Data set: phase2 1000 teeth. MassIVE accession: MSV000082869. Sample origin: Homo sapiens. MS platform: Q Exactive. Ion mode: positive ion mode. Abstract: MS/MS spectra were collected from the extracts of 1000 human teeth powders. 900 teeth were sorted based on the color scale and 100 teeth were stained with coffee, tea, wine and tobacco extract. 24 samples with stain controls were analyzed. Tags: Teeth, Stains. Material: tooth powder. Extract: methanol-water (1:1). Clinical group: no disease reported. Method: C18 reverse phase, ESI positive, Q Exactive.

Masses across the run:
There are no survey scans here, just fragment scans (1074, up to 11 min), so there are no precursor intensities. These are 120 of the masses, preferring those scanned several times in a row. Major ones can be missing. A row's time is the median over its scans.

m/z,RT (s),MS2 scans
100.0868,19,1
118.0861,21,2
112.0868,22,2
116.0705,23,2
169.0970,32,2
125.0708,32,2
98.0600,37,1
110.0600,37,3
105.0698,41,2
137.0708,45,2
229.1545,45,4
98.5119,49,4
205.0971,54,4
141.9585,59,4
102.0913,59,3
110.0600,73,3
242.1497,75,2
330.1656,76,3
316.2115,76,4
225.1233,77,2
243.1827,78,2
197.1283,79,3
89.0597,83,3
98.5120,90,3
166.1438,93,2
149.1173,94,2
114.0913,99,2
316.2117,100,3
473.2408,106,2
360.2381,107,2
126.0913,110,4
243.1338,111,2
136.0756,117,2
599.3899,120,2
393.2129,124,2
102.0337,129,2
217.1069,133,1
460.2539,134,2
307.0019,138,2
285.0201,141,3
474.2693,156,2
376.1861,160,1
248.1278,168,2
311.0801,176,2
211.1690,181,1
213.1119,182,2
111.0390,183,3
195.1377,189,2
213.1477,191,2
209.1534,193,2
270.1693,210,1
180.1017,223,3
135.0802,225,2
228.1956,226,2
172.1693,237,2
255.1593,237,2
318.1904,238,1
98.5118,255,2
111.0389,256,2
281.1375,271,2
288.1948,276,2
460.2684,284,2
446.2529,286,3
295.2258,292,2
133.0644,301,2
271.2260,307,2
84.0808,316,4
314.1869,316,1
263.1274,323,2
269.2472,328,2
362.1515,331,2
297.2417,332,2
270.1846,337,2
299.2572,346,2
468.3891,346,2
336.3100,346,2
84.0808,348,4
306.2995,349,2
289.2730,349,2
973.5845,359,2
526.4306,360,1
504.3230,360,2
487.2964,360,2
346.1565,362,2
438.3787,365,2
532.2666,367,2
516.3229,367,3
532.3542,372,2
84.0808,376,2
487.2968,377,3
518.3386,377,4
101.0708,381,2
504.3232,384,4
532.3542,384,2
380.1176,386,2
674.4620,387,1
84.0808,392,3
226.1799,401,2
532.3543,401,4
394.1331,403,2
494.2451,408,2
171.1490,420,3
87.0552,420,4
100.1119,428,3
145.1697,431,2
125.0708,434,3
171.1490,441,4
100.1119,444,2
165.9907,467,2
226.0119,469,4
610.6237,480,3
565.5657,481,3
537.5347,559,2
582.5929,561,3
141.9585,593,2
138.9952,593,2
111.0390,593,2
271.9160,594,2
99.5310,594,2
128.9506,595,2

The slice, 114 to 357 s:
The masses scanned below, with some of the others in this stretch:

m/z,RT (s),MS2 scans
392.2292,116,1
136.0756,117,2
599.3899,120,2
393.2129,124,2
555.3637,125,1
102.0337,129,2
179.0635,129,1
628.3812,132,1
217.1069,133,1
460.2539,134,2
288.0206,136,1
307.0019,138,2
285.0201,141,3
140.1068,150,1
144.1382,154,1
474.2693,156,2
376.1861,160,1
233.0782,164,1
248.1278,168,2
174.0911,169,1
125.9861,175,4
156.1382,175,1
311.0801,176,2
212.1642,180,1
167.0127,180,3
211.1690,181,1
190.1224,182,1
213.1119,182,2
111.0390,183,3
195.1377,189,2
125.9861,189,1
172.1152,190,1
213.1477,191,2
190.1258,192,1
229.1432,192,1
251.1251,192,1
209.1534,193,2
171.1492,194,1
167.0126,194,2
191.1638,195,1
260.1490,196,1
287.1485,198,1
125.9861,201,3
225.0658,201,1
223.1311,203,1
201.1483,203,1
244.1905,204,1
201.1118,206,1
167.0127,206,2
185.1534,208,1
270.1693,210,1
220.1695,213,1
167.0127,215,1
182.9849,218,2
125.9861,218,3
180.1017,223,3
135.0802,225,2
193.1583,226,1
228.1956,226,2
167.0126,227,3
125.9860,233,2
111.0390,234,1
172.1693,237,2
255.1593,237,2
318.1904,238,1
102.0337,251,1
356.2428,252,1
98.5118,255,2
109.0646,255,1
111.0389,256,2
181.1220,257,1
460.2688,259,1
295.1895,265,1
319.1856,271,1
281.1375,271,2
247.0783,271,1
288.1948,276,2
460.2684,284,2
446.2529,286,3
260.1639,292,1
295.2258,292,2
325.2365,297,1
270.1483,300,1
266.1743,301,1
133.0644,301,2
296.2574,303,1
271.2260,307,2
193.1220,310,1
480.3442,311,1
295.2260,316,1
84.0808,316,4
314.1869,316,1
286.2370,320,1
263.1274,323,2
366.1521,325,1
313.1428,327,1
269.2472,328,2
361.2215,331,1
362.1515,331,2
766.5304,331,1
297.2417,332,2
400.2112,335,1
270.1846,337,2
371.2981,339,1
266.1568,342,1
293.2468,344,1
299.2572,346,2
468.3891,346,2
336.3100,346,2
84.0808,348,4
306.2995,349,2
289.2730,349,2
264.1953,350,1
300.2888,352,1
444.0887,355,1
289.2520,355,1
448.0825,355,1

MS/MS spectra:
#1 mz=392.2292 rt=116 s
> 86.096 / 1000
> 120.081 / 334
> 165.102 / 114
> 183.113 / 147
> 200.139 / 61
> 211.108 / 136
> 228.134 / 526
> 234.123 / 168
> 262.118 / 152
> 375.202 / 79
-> Likely formula C19H29N5O4 ([M+H]+, ion C19H30N5O4+). Estimated probability 0.93.
Peak assignments: m/z 375.202 C19H27N4O4+ loss of NH3; m/z 262.118 C13H16N3O3+; m/z 234.123 C12H16N3O2+; m/z 228.134 C10H18N3O3+; m/z 211.108 C10H15N2O3+; m/z 200.139 C9H18N3O2+; m/z 183.113 C9H15N2O2+; m/z 165.102 C9H13N2O+; m/z 120.081 C8H10N+; m/z 86.096 C5H12N+

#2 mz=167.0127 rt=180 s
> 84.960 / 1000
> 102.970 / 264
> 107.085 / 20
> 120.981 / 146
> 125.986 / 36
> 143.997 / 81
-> Likely inorganic or metal-containing ion. Estimated probability 0.80.

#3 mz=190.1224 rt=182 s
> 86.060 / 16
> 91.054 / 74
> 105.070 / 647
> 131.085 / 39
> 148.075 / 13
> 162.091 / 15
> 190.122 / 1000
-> The ion is C12H16NO+. Estimated probability 1.00.
Peak assignments: m/z 190.122 C12H16NO+ (precursor); m/z 131.085 C10H11+ loss of C2H5NO; m/z 105.070 C8H9+ loss of C4H7NO; m/z 91.054 C7H7+ loss of C5H9NO

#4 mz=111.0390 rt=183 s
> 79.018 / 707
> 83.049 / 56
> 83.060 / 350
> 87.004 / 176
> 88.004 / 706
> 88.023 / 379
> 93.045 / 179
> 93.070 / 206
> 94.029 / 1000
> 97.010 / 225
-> No annotation.

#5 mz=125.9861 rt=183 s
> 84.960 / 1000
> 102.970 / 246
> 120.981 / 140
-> Probably not a sample metabolite as such: calcium adduct ion, CaC3H4NO2+. Estimated probability 0.65.

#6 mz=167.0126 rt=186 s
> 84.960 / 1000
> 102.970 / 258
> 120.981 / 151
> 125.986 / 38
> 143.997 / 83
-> Likely inorganic or metal-containing ion. Estimated probability 0.80.

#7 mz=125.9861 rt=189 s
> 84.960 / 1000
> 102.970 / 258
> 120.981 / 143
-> Probably not a sample metabolite as such: calcium adduct ion, CaC3H4NO2+. Estimated probability 0.65.

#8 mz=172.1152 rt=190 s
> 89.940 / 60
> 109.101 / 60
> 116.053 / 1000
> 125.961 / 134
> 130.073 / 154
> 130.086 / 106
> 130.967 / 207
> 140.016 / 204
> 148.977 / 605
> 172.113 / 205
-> The ion is C9H18NS+. This scan alone may not settle the call.

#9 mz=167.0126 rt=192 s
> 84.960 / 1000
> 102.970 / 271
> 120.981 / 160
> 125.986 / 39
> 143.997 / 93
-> Likely inorganic or metal-containing ion. Estimated probability 0.80.

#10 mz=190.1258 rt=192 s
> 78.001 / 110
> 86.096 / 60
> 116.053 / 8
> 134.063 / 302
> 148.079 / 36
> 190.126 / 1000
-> Likely formula C9H19NOS ([M+H]+, ion C9H20NOS+). Estimated probability 0.87.
Peak assignments: m/z 190.126 C9H20NOS+ (precursor); m/z 148.079 C6H14NOS+ loss of C3H6; m/z 134.063 C5H12NOS+ loss of C4H8; m/z 86.096 C5H12N+; m/z 78.001 CH4NOS+

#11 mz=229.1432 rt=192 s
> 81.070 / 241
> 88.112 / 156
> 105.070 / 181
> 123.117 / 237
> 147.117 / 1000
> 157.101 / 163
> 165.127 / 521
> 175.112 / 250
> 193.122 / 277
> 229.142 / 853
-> Probably FA 12:2;O2, C12H20O4, as [M+H]+. Estimated probability 0.73.
Peak assignments: m/z 229.142 C12H21O4+ (precursor); m/z 193.122 C12H17O2+ loss of 2 H2O; m/z 175.112 C12H15O+ loss of 3 H2O; m/z 165.127 C11H17O+ loss of CH2O2 + H2O; m/z 157.101 C12H13+; m/z 147.117 C11H15+; m/z 123.117 C9H15+; m/z 105.070 C8H9+; m/z 81.070 C6H9+

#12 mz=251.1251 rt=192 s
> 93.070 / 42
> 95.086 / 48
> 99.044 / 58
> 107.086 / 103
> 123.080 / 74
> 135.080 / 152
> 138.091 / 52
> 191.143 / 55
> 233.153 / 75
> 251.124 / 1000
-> Comes out with scan 11, and together they fit one molecule, C12H20O4, as [M+H]+ there and [M+Na]+ here. The ion is then C12H20NaO4+.
Peak assignments: m/z 251.124 C12H20NaO4+ (precursor); m/z 135.080 C9H11O+; m/z 123.080 C8H11O+; m/z 107.086 C8H11+; m/z 99.044 C5H7O2+; m/z 95.086 C7H11+; m/z 93.070 C7H9+

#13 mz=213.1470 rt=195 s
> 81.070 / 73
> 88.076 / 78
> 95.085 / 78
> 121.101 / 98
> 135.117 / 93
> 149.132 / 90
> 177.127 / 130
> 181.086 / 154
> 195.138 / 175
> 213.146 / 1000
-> Fragments with one fitting formula: 149.132 C11H17+, 135.117 C10H15+, 121.101 C9H13+, 95.085 C7H11+, 81.070 C6H9+.

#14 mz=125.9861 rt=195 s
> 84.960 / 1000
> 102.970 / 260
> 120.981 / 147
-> Probably not a sample metabolite as such: calcium adduct ion, CaC3H4NO2+. Estimated probability 0.65.

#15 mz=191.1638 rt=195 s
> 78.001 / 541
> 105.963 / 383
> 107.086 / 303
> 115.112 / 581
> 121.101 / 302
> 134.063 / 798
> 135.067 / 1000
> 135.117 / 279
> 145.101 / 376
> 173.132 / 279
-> Fragments with one fitting formula: 115.112 C7H15O+.

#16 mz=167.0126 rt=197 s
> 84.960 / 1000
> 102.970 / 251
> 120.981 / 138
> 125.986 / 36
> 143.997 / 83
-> Likely inorganic or metal-containing ion. Estimated probability 0.80.

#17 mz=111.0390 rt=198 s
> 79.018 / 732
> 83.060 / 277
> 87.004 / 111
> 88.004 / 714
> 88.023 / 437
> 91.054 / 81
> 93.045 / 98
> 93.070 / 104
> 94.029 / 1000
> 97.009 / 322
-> Unknown.

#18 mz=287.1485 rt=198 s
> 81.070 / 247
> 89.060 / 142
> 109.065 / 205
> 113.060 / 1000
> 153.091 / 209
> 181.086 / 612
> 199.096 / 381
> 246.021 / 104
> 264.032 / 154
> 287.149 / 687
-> Likely formula C14H22O6 ([M+H]+, ion C14H23O6+). This scan alone may not settle the call. Estimated probability 0.88.
Peak assignments: m/z 287.149 C14H23O6+ (precursor); m/z 199.096 C10H15O4+ loss of C4H8O2; m/z 181.086 C10H13O3+; m/z 153.091 C9H13O2+; m/z 113.060 C6H9O2+; m/z 109.065 C7H9O+; m/z 89.060 C4H9O2+; m/z 81.070 C6H9+

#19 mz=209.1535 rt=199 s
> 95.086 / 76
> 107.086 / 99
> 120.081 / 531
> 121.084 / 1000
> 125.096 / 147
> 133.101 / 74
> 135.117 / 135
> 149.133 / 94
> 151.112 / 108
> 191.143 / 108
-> Mass differences fit H2O to 191.143. Fragments with one fitting formula: 151.112 C10H15O+, 149.133 C11H17+, 135.117 C10H15+, 133.101 C10H13+, 125.096 C8H13O+, 107.086 C8H11+, 95.086 C7H11+.

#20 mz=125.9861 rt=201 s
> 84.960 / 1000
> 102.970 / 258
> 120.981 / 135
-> Probably not a sample metabolite as such: calcium adduct ion, CaC3H4NO2+. Estimated probability 0.65.

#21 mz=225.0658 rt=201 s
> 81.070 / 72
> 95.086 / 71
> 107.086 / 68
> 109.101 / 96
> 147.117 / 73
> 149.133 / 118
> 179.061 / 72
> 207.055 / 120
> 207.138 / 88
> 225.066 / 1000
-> The ion is C13H9N2O2+. This scan alone may not settle the call.

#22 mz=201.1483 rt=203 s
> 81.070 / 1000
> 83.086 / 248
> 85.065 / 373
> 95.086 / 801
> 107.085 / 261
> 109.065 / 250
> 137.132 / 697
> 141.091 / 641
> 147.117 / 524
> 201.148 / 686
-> The ion is C11H21O3+. Estimated probability 1.00.
Peak assignments: m/z 201.148 C11H21O3+ (precursor); m/z 147.117 C11H15+ loss of 3 H2O; m/z 141.091 C8H13O2+ loss of C3H8O; m/z 137.132 C10H17+ loss of CH2O2 + H2O; m/z 109.065 C7H9O+; m/z 107.085 C8H11+; m/z 95.086 C7H11+; m/z 85.065 C5H9O+; m/z 83.086 C6H11+; m/z 81.070 C6H9+

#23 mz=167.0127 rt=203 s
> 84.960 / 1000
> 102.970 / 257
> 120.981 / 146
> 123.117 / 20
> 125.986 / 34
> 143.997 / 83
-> Likely inorganic or metal-containing ion. Estimated probability 0.80.

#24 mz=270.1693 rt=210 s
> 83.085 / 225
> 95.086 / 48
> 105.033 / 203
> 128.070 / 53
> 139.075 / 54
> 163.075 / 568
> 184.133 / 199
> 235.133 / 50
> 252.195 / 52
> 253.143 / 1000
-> Ion formula probably C14H24NO4+. Estimated probability 0.83.
Peak assignments: m/z 253.143 C14H21O4+ loss of NH3; m/z 235.133 C14H19O3+ loss of H2O + NH3; m/z 184.133 C10H18NO2+ loss of C4H6O2; m/z 139.075 C8H11O2+; m/z 105.033 C7H5O+; m/z 95.086 C7H11+; m/z 83.085 C6H11+

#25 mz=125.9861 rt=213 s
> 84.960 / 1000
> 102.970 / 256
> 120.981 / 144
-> Probably not a sample metabolite as such: calcium adduct ion, CaC3H4NO2+. Estimated probability 0.65.

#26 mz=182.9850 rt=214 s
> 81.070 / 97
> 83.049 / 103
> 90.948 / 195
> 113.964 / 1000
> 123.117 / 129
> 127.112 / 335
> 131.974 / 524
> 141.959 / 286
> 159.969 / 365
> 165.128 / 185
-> Likely inorganic or metal-containing ion. This scan alone may not settle the call. Estimated probability 0.78.

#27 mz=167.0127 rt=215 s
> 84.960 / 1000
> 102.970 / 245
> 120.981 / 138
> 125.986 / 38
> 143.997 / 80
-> Likely inorganic or metal-containing ion. Estimated probability 0.80.

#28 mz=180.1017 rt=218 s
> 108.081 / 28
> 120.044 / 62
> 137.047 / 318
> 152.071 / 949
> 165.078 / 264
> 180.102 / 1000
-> Tentatively ethyl 4-(methylamino)benzoate, CCOC(=O)c1ccc(NC)cc1 (C10H13NO2, [M+H]+). Estimated probability 0.54. Likely class: Benzene and substituted derivatives.
Peak assignments: m/z 180.102 C10H14NO2+ (precursor); m/z 165.078 C9H11NO2+•; m/z 152.071 C8H10NO2+ loss of C2H4; m/z 137.047 C7H7NO2+•; m/z 120.044 C7H6NO+ loss of C3H8O
Possible structures for C10H13NO2 [M+H]+ (probability): ethyl 4-(methylamino)benzoate, CCOC(=O)c1ccc(NC)cc1 (0.54); not listed (0.46)

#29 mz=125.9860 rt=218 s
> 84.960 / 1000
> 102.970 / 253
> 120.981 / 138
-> Probably not a sample metabolite as such: calcium adduct ion, CaC3H4NO2+. Estimated probability 0.65.

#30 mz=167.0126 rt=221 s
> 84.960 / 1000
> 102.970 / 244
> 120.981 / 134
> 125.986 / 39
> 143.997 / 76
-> Likely inorganic or metal-containing ion. Estimated probability 0.80.

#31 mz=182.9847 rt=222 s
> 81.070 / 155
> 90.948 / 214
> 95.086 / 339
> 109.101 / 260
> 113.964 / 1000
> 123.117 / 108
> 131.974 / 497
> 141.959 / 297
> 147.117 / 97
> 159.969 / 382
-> Likely inorganic or metal-containing ion. This scan alone may not settle the call. Estimated probability 0.78.

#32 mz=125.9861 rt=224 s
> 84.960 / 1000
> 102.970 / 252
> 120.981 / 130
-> Probably not a sample metabolite as such: calcium adduct ion, CaC3H4NO2+. Estimated probability 0.65.

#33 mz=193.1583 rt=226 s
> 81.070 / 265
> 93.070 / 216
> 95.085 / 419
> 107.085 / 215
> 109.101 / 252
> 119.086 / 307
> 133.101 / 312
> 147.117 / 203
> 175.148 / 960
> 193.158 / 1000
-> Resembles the [M+H-H2O]+ spectrum of FA 14:1 (m/z 209.1900); the precursor differs by -CH4. That gives C13H21O+. The formula is firmer than the structure.
Peak assignments: m/z 193.158 C13H21O+ (precursor); m/z 175.148 C13H19+ loss of H2O; m/z 147.117 C11H15+ loss of C2H6O; m/z 133.101 C10H13+ loss of C3H8O; m/z 119.086 C9H11+ loss of C4H10O; m/z 109.101 C8H13+ loss of C5H8O; m/z 107.085 C8H11+ loss of C5H10O; m/z 95.085 C7H11+ loss of C6H10O; m/z 93.070 C7H9+; m/z 81.070 C6H9+

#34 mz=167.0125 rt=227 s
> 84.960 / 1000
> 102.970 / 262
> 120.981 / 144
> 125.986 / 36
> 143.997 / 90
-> Likely inorganic or metal-containing ion. Estimated probability 0.80.

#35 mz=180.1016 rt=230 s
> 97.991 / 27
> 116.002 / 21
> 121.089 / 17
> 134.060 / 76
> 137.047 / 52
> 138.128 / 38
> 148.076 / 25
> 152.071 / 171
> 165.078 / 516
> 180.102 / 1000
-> Tentatively ethyl 4-(methylamino)benzoate, CCOC(=O)c1ccc(NC)cc1 (C10H13NO2, [M+H]+). Estimated probability 0.62. Likely class: Benzene and substituted derivatives.
Peak assignments: m/z 180.102 C10H14NO2+ (precursor); m/z 165.078 C9H11NO2+•; m/z 152.071 C8H10NO2+ loss of C2H4; m/z 148.076 C9H10NO+ loss of CH4O; m/z 137.047 C7H7NO2+•; m/z 134.060 C8H8NO+ loss of C2H6O
Possible structures for C10H13NO2 [M+H]+ (probability): ethyl 4-(methylamino)benzoate, CCOC(=O)c1ccc(NC)cc1 (0.62); methyl 4-(dimethylamino)benzoate, COC(=O)c1ccc(N(C)C)cc1 (0.04); not listed (0.34)

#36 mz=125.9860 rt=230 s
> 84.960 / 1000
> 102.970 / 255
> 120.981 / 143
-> Probably not a sample metabolite as such: calcium adduct ion, CaC3H4NO2+. Estimated probability 0.65.

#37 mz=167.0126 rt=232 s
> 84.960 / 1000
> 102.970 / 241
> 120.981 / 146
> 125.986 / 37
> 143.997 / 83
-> Likely inorganic or metal-containing ion. Estimated probability 0.80.

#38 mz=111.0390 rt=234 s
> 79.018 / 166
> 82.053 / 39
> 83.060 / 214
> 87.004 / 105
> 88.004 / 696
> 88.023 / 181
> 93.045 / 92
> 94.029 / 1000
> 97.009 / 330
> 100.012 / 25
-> No annotation.

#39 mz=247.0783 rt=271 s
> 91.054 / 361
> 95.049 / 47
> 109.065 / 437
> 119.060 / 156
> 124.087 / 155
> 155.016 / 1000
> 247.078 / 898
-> The ion is C14H15O2S+. Estimated probability 0.98. Likely class: Benzene and substituted derivatives.
Peak assignments: m/z 247.078 C14H15O2S+ (precursor); m/z 155.016 C7H7O2S+ loss of C7H8; m/z 109.065 C7H9O+; m/z 95.049 C6H7O+; m/z 91.054 C7H7+

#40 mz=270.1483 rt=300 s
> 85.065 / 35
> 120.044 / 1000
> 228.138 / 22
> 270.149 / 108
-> Likely formula C17H19NO2 ([M+H]+, ion C17H20NO2+). Estimated probability 0.90.
Peak assignments: m/z 270.149 C17H20NO2+ (precursor); m/z 120.044 C7H6NO+
Possible structures for C17H19NO2 [M+H]+ (probability): (4-tert-butylphenyl) 4-aminobenzoate, CC(C)(C)c1ccc(OC(=O)c2ccc(N)cc2)cc1 (0.12); 4-tert-butylphenyl 3-aminobenzoate, CC(C)(C)c1ccc(OC(=O)c2cccc(N)c2)cc1 (0.09); (4-tert-butylphenyl) 2-aminobenzoate, CC(C)(C)c1ccc(OC(=O)c2ccccc2N)cc1 (0.04); not listed (0.75)

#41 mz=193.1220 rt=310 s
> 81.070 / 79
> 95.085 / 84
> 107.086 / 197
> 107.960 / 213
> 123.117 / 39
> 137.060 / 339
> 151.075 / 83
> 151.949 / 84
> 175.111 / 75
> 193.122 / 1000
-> The ion is C12H17O2+. Estimated probability 0.99.
Peak assignments: m/z 193.122 C12H17O2+ (precursor); m/z 175.111 C12H15O+ loss of H2O; m/z 151.075 C9H11O2+ loss of C3H6; m/z 137.060 C8H9O2+ loss of C4H8; m/z 123.117 C9H15+ loss of C3H2O2; m/z 107.086 C8H11+ loss of C4H6O2; m/z 95.085 C7H11+ loss of C5H6O2; m/z 81.070 C6H9+

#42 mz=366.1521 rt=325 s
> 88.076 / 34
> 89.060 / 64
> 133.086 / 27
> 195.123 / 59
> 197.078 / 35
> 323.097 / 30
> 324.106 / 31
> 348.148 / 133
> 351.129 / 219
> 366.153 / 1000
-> The ion is C22H24NO2S+. This ion alone may not settle the call. Estimated probability 0.91.
Peak assignments: m/z 366.153 C22H24NO2S+ (precursor); m/z 351.129 C21H21NO2S+•; m/z 324.106 C19H18NO2S+ loss of C3H6; m/z 323.097 C19H17NO2S+•; m/z 88.076 C4H10NO+

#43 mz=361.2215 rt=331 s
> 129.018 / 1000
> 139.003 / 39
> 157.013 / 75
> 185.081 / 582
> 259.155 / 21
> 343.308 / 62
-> Tributyl citrate, C18H32O7, [M+H]+, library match (level 2). SMILES CCCCOC(=O)CC(O)(CC(=O)OCCCC)C(=O)OCCCC. Class: Organic acids and derivatives > Carboxylic acids and derivatives.
Peak assignments: m/z 185.081 C9H13O4+; m/z 157.013 C6H5O5+; m/z 129.018 C5H5O4+

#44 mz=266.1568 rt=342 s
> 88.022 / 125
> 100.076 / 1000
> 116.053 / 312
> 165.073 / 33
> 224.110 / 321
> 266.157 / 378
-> Likely formula C15H23NOS ([M+H]+, ion C15H24NOS+). Estimated probability 0.74.
Peak assignments: m/z 266.157 C15H24NOS+ (precursor); m/z 224.110 C12H18NOS+ loss of C3H6; m/z 116.053 C5H10NS+; m/z 100.076 C5H10NO+; m/z 88.022 C3H6NS+

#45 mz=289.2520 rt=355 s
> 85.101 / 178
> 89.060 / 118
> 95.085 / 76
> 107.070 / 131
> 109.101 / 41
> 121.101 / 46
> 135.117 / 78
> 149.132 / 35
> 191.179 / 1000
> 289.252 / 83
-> The ion is C20H33O+. Estimated probability 1.00.
Peak assignments: m/z 289.252 C20H33O+ (precursor); m/z 191.179 C14H23+ loss of C6H10O; m/z 135.117 C10H15+; m/z 121.101 C9H13+; m/z 109.101 C8H13+; m/z 95.085 C7H11+; m/z 85.101 C6H13+

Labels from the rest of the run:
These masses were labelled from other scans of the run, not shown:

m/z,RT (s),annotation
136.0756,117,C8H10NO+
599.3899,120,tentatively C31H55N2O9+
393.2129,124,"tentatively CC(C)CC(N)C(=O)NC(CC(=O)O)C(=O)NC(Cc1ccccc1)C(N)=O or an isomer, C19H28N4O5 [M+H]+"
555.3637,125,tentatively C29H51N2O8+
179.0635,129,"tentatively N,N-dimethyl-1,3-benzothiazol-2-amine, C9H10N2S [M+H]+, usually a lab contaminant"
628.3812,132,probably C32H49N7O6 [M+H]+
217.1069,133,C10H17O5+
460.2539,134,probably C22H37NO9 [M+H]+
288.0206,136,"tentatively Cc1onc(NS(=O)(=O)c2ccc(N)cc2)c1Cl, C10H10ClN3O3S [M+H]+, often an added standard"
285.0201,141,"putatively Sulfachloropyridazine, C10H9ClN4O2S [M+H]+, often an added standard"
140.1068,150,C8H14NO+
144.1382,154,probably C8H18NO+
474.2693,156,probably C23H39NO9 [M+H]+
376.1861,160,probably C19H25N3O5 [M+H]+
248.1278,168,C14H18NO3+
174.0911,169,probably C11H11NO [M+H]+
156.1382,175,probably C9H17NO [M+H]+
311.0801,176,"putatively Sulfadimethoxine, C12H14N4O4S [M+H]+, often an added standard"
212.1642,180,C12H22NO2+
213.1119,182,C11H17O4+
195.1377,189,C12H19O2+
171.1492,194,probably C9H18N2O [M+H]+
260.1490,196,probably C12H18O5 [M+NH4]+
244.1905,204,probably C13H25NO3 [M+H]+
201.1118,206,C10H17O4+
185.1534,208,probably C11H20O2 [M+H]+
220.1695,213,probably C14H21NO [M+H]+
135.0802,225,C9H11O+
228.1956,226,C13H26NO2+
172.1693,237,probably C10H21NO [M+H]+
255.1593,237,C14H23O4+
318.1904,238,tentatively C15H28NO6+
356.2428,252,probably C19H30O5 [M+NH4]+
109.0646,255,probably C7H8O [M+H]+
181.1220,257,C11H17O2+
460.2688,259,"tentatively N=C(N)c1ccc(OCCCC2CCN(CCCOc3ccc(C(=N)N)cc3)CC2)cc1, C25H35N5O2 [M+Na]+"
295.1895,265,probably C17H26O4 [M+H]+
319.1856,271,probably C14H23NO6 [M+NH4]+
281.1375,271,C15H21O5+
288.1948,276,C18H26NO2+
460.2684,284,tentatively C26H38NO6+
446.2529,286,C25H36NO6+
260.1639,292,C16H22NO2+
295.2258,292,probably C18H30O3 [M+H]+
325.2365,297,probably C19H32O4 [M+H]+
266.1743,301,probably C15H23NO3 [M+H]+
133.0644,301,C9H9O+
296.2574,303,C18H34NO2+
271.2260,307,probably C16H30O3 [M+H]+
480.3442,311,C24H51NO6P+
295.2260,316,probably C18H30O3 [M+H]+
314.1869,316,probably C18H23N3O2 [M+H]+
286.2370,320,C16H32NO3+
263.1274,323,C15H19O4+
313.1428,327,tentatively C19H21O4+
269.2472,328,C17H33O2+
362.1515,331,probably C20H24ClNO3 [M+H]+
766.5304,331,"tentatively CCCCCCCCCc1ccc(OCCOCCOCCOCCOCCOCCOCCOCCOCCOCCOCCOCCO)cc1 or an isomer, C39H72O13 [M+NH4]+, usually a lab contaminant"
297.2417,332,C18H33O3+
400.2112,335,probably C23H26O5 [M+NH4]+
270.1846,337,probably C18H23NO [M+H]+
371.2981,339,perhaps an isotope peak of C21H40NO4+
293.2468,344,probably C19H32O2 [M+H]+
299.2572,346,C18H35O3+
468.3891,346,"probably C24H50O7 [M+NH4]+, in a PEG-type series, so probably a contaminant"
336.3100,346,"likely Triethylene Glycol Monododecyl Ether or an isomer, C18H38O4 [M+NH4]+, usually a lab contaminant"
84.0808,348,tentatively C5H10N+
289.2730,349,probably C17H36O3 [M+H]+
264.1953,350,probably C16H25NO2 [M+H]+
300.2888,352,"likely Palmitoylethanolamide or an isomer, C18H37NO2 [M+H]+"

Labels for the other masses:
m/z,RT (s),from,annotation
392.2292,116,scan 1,probably C19H29N5O4 [M+H]+
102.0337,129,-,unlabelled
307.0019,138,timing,"probably [M+Na]+ of the molecule that gives 285.0201 (putatively Sulfachloropyridazine), often an added standard"
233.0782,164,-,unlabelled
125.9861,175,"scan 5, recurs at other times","probably a calcium adduct ion (perhaps background, or a peak's tail)"
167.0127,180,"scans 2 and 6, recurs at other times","probably an inorganic or metal-containing ion (perhaps background, or a peak's tail)"
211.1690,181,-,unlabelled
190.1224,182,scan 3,C12H16NO+
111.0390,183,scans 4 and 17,unlabelled
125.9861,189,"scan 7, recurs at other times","probably a calcium adduct ion (perhaps background, or a peak's tail)"
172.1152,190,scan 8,probably C9H18NS+
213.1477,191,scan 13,unlabelled
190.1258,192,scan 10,probably C9H19NOS [M+H]+
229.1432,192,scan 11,"likely FA 12:2;O2, C12H20O4 [M+H]+"
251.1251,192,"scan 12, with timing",probably [M+Na]+ of the molecule that gives 229.1432 (likely FA 12:2;O2)
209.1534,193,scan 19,unlabelled
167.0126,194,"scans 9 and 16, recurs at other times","probably an inorganic or metal-containing ion (perhaps background, or a peak's tail)"
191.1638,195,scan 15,unlabelled
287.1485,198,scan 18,probably C14H22O6 [M+H]+
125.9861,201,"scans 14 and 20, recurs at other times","probably a calcium adduct ion (perhaps background, or a peak's tail)"
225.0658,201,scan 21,probably C13H9N2O2+
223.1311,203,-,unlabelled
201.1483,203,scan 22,C11H21O3+
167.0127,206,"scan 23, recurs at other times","probably an inorganic or metal-containing ion (perhaps background, or a peak's tail)"
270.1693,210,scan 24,tentatively C14H24NO4+
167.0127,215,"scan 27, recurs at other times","probably an inorganic or metal-containing ion (perhaps background, or a peak's tail)"
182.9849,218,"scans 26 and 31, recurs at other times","probably an inorganic or metal-containing ion (perhaps background, or a peak's tail)"
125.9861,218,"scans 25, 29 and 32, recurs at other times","probably a calcium adduct ion (perhaps background, or a peak's tail)"
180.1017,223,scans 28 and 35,"tentatively ethyl 4-(methylamino)benzoate, C10H13NO2 [M+H]+"
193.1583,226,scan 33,C13H21O+
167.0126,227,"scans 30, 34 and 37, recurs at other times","probably an inorganic or metal-containing ion (perhaps background, or a peak's tail)"
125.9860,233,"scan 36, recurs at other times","probably a calcium adduct ion (perhaps background, or a peak's tail)"
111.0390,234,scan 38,unlabelled
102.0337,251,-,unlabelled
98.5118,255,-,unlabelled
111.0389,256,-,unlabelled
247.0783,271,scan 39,C14H15O2S+
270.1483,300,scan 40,probably C17H19NO2 [M+H]+
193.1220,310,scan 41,C12H17O2+
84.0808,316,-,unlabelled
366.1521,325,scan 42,probably C22H24NO2S+
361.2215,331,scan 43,"putatively Tributyl citrate, C18H32O7 [M+H]+, usually a lab contaminant"
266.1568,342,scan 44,probably C15H23NOS [M+H]+
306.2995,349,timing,probably [M+NH4]+ of the molecule that gives 289.2730 (C17H36O3)
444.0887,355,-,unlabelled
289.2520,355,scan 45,C20H33O+
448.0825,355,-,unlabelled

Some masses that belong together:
- At 141 s, 2 masses probably come from one molecule, putatively Sulfachloropyridazine (C10H9ClN4O2S), often an added standard: 285.0201 [M+H]+ and 307.0019 [M+Na]+.
- At 192 s, 2 masses probably come from one molecule, likely FA 12:2;O2 (C12H20O4): 229.1432 [M+H]+ and 251.1251 [M+Na]+.
- At 349 s, 2 masses probably come from one molecule, C17H36O3: 289.2730 [M+H]+ and 306.2995 [M+NH4]+.